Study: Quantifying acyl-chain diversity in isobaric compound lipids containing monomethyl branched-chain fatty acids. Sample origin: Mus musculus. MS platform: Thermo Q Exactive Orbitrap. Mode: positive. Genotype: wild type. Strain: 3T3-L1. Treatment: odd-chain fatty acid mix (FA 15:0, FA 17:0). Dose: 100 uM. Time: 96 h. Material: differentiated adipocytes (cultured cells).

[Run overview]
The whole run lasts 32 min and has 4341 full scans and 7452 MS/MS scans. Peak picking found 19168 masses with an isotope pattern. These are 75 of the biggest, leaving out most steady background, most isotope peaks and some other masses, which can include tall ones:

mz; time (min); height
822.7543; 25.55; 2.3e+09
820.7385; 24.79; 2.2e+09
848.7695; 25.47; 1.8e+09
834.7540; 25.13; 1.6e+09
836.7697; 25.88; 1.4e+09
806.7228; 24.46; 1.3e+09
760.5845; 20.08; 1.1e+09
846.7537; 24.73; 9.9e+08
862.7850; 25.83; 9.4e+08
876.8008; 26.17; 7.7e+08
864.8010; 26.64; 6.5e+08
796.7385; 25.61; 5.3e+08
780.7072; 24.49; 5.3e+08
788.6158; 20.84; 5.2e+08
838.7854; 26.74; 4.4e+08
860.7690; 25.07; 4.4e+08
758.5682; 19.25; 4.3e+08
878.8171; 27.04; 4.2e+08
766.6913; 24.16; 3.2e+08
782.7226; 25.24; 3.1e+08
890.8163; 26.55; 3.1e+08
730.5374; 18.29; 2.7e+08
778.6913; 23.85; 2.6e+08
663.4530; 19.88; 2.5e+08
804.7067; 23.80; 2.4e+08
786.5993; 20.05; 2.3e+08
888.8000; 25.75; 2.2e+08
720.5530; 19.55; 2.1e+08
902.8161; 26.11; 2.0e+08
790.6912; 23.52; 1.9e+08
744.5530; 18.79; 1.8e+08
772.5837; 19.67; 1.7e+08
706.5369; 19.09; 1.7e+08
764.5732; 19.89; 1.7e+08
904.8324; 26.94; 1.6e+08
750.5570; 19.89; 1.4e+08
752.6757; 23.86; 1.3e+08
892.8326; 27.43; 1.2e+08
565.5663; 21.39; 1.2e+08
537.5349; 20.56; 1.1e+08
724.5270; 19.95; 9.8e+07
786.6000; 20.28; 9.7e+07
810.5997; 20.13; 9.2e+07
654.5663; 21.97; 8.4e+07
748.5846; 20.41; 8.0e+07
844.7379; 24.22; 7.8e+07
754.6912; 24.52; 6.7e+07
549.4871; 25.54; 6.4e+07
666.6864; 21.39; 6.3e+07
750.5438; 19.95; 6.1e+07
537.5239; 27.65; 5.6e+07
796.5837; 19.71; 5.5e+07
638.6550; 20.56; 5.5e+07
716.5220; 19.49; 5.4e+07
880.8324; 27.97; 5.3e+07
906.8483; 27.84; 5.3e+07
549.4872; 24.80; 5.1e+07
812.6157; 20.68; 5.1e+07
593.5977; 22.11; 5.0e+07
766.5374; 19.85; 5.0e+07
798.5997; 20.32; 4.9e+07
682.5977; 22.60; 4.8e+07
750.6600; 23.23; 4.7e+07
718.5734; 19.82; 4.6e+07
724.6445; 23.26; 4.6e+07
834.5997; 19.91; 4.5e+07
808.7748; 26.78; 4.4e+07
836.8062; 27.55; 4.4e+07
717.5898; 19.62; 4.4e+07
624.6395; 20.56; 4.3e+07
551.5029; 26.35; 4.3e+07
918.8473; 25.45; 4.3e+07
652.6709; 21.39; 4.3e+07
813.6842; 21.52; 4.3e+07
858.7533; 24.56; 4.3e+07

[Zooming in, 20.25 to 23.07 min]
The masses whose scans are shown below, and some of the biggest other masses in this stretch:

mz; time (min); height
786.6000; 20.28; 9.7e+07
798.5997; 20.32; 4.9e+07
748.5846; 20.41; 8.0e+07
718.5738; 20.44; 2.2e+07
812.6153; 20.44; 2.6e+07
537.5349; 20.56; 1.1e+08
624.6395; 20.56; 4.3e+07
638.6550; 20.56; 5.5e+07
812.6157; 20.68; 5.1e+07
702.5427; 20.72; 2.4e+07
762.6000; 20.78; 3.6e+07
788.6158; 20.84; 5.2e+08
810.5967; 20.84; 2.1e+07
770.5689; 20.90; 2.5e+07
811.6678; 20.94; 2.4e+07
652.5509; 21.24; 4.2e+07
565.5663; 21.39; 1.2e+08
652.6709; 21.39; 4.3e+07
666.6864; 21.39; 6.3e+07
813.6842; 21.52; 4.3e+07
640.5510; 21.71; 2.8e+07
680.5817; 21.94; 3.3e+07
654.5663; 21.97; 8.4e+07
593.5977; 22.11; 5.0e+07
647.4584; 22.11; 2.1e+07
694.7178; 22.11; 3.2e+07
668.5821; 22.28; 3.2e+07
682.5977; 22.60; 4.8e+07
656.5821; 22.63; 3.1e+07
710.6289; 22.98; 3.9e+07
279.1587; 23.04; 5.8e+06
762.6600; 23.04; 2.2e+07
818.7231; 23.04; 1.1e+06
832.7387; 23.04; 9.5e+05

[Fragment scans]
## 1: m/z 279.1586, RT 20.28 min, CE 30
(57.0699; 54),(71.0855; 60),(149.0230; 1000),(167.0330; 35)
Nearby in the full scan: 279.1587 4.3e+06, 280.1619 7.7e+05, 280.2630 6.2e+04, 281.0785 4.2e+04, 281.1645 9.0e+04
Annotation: Tentatively MEHP, CCCCC(CC)COC(=O)c1ccccc1C(=O)O (C16H22O4, [M+H]+). Likely class: Benzene and substituted derivatives.
Annotated peaks: 149.0230 C8H5O3+ (C8H18O lost); 71.0855 C5H11+; 57.0699 C4H9+
Ranked candidates for C16H22O4 [M+H]+: MEHP, CCCCC(CC)COC(=O)c1ccccc1C(=O)O 66%; Octyl hydrogen phthalate, CCCCCCCCOC(=O)c1ccccc1C(=O)O 4%; other 30%

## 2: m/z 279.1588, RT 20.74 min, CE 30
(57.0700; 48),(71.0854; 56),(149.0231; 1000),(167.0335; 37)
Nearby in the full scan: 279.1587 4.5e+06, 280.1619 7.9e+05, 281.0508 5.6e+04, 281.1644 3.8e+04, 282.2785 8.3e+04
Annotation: Tentatively MEHP, CCCCC(CC)COC(=O)c1ccccc1C(=O)O (C16H22O4, [M+H]+). Likely class: Benzene and substituted derivatives.
Annotated peaks: 149.0231 C8H5O3+ (C8H18O lost); 71.0854 C5H11+; 57.0700 C4H9+
Ranked candidates for C16H22O4 [M+H]+: MEHP, CCCCC(CC)COC(=O)c1ccccc1C(=O)O 66%; Octyl hydrogen phthalate, CCCCCCCCOC(=O)c1ccccc1C(=O)O 4%; other 30%

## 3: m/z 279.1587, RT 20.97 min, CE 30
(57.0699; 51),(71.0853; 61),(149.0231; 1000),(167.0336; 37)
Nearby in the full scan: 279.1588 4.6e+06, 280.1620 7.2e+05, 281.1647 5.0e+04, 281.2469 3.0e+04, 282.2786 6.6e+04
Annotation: Tentatively MEHP, CCCCC(CC)COC(=O)c1ccccc1C(=O)O (C16H22O4, [M+H]+). Likely class: Benzene and substituted derivatives.
Annotated peaks: 149.0231 C8H5O3+ (C8H18O lost); 71.0853 C5H11+; 57.0699 C4H9+
Ranked candidates for C16H22O4 [M+H]+: MEHP, CCCCC(CC)COC(=O)c1ccccc1C(=O)O 66%; Octyl hydrogen phthalate, CCCCCCCCOC(=O)c1ccccc1C(=O)O 4%; other 30%

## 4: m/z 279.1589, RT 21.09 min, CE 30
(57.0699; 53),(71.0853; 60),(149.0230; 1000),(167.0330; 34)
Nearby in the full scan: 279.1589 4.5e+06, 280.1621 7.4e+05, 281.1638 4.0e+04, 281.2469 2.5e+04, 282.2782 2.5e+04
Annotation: Tentatively MEHP, CCCCC(CC)COC(=O)c1ccccc1C(=O)O (C16H22O4, [M+H]+). Likely class: Benzene and substituted derivatives.
Annotated peaks: 149.0230 C8H5O3+ (C8H18O lost); 71.0853 C5H11+; 57.0699 C4H9+
Ranked candidates for C16H22O4 [M+H]+: MEHP, CCCCC(CC)COC(=O)c1ccccc1C(=O)O 66%; Octyl hydrogen phthalate, CCCCCCCCOC(=O)c1ccccc1C(=O)O 4%; other 30%

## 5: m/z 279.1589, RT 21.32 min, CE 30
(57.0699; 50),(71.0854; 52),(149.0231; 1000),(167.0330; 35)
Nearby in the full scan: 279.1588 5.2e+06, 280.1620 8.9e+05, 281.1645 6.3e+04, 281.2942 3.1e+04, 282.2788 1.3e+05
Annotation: Tentatively MEHP, CCCCC(CC)COC(=O)c1ccccc1C(=O)O (C16H22O4, [M+H]+). Likely class: Benzene and substituted derivatives.
Annotated peaks: 149.0231 C8H5O3+ (C8H18O lost); 71.0854 C5H11+; 57.0699 C4H9+
Ranked candidates for C16H22O4 [M+H]+: MEHP, CCCCC(CC)COC(=O)c1ccccc1C(=O)O 66%; Octyl hydrogen phthalate, CCCCCCCCOC(=O)c1ccccc1C(=O)O 4%; other 30%

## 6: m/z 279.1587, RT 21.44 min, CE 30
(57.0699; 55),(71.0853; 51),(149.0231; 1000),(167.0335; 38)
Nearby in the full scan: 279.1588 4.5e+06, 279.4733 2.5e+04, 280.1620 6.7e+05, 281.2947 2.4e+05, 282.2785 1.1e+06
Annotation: Tentatively MEHP, CCCCC(CC)COC(=O)c1ccccc1C(=O)O (C16H22O4, [M+H]+). Likely class: Benzene and substituted derivatives.
Annotated peaks: 149.0231 C8H5O3+ (C8H18O lost); 71.0853 C5H11+; 57.0699 C4H9+
Ranked candidates for C16H22O4 [M+H]+: MEHP, CCCCC(CC)COC(=O)c1ccccc1C(=O)O 66%; Octyl hydrogen phthalate, CCCCCCCCOC(=O)c1ccccc1C(=O)O 4%; other 30%

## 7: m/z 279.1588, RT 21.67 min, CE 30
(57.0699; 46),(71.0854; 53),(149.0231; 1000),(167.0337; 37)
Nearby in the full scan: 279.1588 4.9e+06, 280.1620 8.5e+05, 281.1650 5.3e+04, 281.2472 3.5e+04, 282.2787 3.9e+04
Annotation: Tentatively MEHP, CCCCC(CC)COC(=O)c1ccccc1C(=O)O (C16H22O4, [M+H]+). Likely class: Benzene and substituted derivatives.
Annotated peaks: 149.0231 C8H5O3+ (C8H18O lost); 71.0854 C5H11+; 57.0699 C4H9+
Ranked candidates for C16H22O4 [M+H]+: MEHP, CCCCC(CC)COC(=O)c1ccccc1C(=O)O 66%; Octyl hydrogen phthalate, CCCCCCCCOC(=O)c1ccccc1C(=O)O 4%; other 30%

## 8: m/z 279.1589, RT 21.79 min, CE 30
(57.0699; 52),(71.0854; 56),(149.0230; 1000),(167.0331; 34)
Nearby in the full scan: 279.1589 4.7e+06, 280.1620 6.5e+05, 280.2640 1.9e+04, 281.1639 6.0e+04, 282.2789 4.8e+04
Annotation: Tentatively MEHP, CCCCC(CC)COC(=O)c1ccccc1C(=O)O (C16H22O4, [M+H]+). Likely class: Benzene and substituted derivatives.
Annotated peaks: 149.0230 C8H5O3+ (C8H18O lost); 71.0854 C5H11+; 57.0699 C4H9+
Ranked candidates for C16H22O4 [M+H]+: MEHP, CCCCC(CC)COC(=O)c1ccccc1C(=O)O 66%; Octyl hydrogen phthalate, CCCCCCCCOC(=O)c1ccccc1C(=O)O 4%; other 30%

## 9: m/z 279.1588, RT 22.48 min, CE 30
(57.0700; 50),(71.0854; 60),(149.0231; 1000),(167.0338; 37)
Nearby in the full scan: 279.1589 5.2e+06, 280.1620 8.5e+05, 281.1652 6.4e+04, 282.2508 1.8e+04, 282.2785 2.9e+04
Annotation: Tentatively MEHP, CCCCC(CC)COC(=O)c1ccccc1C(=O)O (C16H22O4, [M+H]+). Likely class: Benzene and substituted derivatives.
Annotated peaks: 149.0231 C8H5O3+ (C8H18O lost); 71.0854 C5H11+; 57.0700 C4H9+
Ranked candidates for C16H22O4 [M+H]+: MEHP, CCCCC(CC)COC(=O)c1ccccc1C(=O)O 66%; Octyl hydrogen phthalate, CCCCCCCCOC(=O)c1ccccc1C(=O)O 4%; other 30%

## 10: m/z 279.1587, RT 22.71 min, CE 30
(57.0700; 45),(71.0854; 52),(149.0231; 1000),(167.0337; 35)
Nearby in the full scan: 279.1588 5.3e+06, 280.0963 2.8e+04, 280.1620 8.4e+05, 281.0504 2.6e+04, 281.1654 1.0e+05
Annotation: Tentatively MEHP, CCCCC(CC)COC(=O)c1ccccc1C(=O)O (C16H22O4, [M+H]+). Likely class: Benzene and substituted derivatives.
Annotated peaks: 149.0231 C8H5O3+ (C8H18O lost); 71.0854 C5H11+; 57.0700 C4H9+
Ranked candidates for C16H22O4 [M+H]+: MEHP, CCCCC(CC)COC(=O)c1ccccc1C(=O)O 66%; Octyl hydrogen phthalate, CCCCCCCCOC(=O)c1ccccc1C(=O)O 4%; other 30%

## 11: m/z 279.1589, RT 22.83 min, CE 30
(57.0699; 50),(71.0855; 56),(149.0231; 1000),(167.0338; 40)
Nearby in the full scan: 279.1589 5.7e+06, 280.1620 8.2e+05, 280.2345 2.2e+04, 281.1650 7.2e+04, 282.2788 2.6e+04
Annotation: Tentatively MEHP, CCCCC(CC)COC(=O)c1ccccc1C(=O)O (C16H22O4, [M+H]+). Likely class: Benzene and substituted derivatives.
Annotated peaks: 167.0338 C8H7O4+ (C8H16 lost); 149.0231 C8H5O3+ (C8H18O lost); 71.0855 C5H11+; 57.0699 C4H9+
Ranked candidates for C16H22O4 [M+H]+: MEHP, CCCCC(CC)COC(=O)c1ccccc1C(=O)O 67%; Octyl hydrogen phthalate, CCCCCCCCOC(=O)c1ccccc1C(=O)O 4%; other 29%

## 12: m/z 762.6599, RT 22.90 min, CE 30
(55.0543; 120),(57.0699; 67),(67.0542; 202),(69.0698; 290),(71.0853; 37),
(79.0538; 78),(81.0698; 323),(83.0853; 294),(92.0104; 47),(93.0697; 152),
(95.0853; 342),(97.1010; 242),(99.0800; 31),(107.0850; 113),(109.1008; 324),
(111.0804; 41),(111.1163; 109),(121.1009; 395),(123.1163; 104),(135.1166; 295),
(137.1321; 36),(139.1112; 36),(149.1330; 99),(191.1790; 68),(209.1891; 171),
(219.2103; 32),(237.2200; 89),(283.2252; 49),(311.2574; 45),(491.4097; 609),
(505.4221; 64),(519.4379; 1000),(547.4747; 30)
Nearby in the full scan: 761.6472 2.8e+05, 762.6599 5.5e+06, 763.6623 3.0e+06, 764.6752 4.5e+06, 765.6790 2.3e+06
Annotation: [M+NH4]+ of TG 44:3, C47H84O6 (rule-based lipid annotation).
Annotated peaks: 519.4379 C33H59O4+; 505.4221 C32H57O4+; 491.4097 C31H55O4+; 311.2574 C19H35O3+; 283.2252 C17H31O3+; 237.2200 C16H29O+; 209.1891 C14H25O+; 191.1790 C14H23+; 149.1330 C11H17+; 135.1166 C10H15+; 123.1163 C9H15+; 121.1009 C9H13+; 111.1163 C8H15+; 111.0804 C7H11O+; 109.1008 C8H13+; 107.0850 C8H11+; 97.1010 C7H13+; 95.0853 C7H11+; 93.0697 C7H9+; 83.0853 C6H11+; 81.0698 C6H9+; 79.0538 C6H7+; 69.0698 C5H9+; 67.0542 C5H7+; 57.0699 C4H9+; 55.0543 C4H7+

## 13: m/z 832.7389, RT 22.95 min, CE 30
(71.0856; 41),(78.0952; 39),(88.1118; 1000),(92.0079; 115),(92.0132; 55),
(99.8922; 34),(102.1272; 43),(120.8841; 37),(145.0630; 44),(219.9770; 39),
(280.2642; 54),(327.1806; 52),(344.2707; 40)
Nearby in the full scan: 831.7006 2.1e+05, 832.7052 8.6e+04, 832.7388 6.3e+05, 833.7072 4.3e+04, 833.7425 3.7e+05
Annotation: Tentative composition C52H98NO6+. A better scan would help confirm this.
Annotated peaks: 327.1806 C17H27O6+; 102.1272 C6H16N+; 88.1118 C5H14N+; 71.0856 C5H11+

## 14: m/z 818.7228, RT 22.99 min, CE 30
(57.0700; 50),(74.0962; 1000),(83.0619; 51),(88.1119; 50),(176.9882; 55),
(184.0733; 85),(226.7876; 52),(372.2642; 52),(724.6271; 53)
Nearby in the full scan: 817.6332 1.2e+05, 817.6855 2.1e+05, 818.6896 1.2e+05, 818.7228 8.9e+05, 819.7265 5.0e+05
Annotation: Tentative composition C51H96NO6+.
Annotated peaks: 57.0700 C4H9+

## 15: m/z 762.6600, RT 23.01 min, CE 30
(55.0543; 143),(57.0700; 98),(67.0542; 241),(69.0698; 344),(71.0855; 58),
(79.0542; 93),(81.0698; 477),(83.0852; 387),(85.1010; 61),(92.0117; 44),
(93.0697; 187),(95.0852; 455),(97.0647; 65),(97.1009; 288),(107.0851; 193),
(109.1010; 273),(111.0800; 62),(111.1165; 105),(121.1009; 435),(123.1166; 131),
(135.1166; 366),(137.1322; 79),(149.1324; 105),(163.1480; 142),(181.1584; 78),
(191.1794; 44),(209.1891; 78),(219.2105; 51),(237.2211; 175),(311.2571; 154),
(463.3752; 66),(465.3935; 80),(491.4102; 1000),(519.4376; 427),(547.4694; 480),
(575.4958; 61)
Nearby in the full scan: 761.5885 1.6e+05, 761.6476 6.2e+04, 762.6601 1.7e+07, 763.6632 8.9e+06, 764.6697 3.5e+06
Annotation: Level 3: TG 44:3 | C47H84O6 | [M+NH4]+.
Annotated peaks: 547.4694 C35H63O4+; 465.3935 C29H53O4+; 311.2571 C19H35O3+; 237.2211 C16H29O+; 219.2105 C16H27+; 209.1891 C14H25O+; 191.1794 C14H23+; 181.1584 C12H21O+; 163.1480 C12H19+; 149.1324 C11H17+; 137.1322 C10H17+; 135.1166 C10H15+; 123.1166 C9H15+; 121.1009 C9H13+; 111.1165 C8H15+; 111.0800 C7H11O+; 109.1010 C8H13+; 107.0851 C8H11+; 97.1009 C7H13+; 97.0647 C6H9O+; 95.0852 C7H11+; 93.0697 C7H9+; 85.1010 C6H13+; 83.0852 C6H11+; 81.0698 C6H9+; 79.0542 C6H7+; 71.0855 C5H11+; 69.0698 C5H9+; 67.0542 C5H7+; 57.0700 C4H9+; 55.0543 C4H7+

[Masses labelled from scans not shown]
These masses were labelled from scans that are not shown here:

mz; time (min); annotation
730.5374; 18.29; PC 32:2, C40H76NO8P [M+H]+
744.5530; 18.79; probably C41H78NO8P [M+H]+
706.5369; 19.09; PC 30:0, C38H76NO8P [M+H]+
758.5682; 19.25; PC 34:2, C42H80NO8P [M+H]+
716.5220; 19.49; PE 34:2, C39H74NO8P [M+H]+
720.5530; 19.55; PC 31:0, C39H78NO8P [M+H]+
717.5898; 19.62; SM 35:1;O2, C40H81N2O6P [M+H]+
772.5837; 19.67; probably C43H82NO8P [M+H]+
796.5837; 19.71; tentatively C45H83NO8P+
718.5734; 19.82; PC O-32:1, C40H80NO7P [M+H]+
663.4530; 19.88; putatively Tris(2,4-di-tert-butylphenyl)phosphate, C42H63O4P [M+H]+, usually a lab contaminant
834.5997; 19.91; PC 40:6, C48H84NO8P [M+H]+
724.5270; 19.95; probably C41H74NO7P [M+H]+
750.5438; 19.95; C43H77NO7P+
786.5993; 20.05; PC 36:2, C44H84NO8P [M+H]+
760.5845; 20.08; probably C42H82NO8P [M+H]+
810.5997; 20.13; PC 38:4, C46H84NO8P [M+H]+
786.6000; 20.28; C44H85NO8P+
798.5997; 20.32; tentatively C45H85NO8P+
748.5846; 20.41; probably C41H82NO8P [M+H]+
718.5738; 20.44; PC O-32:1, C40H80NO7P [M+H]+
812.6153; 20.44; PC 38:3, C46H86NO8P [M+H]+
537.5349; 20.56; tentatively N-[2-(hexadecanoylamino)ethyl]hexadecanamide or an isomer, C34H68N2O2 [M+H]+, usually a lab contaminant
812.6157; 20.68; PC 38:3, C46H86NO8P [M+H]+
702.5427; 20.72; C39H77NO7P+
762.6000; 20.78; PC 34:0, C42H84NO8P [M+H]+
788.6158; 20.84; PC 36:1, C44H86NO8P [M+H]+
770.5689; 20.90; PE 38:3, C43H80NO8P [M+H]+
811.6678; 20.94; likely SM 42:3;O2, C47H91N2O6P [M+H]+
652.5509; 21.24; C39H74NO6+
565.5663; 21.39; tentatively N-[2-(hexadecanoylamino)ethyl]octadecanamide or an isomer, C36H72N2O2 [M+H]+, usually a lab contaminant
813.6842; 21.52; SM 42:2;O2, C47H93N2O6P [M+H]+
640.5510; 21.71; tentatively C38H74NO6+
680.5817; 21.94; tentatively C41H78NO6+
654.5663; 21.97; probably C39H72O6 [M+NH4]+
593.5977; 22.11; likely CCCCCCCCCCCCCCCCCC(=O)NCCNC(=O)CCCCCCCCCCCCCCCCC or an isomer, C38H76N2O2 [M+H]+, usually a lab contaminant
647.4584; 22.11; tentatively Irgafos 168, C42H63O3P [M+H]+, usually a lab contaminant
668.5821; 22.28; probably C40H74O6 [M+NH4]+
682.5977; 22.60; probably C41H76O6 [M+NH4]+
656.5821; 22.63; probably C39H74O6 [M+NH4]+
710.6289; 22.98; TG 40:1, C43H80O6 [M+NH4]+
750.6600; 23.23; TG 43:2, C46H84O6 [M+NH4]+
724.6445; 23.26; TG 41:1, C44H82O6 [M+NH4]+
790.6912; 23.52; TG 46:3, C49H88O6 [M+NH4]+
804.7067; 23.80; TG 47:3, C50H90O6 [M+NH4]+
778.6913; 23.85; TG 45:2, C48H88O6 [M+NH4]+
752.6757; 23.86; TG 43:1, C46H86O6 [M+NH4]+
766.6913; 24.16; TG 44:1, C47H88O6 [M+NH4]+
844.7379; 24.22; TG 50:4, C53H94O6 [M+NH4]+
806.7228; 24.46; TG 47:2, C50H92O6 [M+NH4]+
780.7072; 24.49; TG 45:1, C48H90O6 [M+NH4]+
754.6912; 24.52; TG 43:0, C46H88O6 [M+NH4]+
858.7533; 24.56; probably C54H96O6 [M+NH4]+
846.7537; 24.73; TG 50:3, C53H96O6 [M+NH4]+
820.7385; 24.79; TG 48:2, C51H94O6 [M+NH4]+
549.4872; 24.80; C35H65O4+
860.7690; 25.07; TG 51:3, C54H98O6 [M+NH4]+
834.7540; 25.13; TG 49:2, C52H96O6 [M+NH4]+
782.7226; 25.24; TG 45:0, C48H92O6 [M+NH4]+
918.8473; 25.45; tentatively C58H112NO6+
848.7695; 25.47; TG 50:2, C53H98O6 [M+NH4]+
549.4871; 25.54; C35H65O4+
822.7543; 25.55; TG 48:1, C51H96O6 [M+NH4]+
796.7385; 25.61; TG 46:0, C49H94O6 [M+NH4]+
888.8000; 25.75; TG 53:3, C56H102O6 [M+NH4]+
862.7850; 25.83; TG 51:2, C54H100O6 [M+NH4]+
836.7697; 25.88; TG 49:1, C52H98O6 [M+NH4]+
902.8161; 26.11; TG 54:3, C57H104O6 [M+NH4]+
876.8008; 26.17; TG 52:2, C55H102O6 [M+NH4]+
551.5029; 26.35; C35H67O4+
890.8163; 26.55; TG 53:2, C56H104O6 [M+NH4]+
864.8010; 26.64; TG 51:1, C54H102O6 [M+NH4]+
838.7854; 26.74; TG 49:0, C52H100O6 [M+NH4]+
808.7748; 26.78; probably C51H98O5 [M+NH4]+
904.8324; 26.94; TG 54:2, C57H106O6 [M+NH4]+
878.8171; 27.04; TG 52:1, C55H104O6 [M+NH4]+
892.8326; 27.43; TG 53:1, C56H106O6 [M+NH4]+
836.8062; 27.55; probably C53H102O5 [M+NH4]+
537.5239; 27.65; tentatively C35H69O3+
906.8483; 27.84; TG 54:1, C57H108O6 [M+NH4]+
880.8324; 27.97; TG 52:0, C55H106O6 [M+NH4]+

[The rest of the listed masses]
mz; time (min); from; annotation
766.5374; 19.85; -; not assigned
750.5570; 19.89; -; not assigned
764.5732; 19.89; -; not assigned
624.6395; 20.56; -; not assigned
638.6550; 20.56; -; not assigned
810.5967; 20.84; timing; probably [M+Na]+ of the molecule that gives 788.6158 (PC 36:1)
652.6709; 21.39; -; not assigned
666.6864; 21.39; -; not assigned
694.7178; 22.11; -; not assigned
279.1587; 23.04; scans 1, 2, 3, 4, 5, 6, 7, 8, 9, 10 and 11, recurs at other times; tentatively MEHP, C16H22O4 [M+H]+, usually a lab contaminant (perhaps background, or a peak's tail)
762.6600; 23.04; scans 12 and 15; TG 44:3, C47H84O6 [M+NH4]+
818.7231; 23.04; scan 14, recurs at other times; tentatively C51H96NO6+ (perhaps background, or a peak's tail)
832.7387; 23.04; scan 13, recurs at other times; tentatively C52H98NO6+ (perhaps background, or a peak's tail)

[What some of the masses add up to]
- At 20.84 min, 2 masses probably come from one molecule, PC 36:1 (C44H86NO8P): 788.6158 [M+H]+ and 810.5967 [M+Na]+.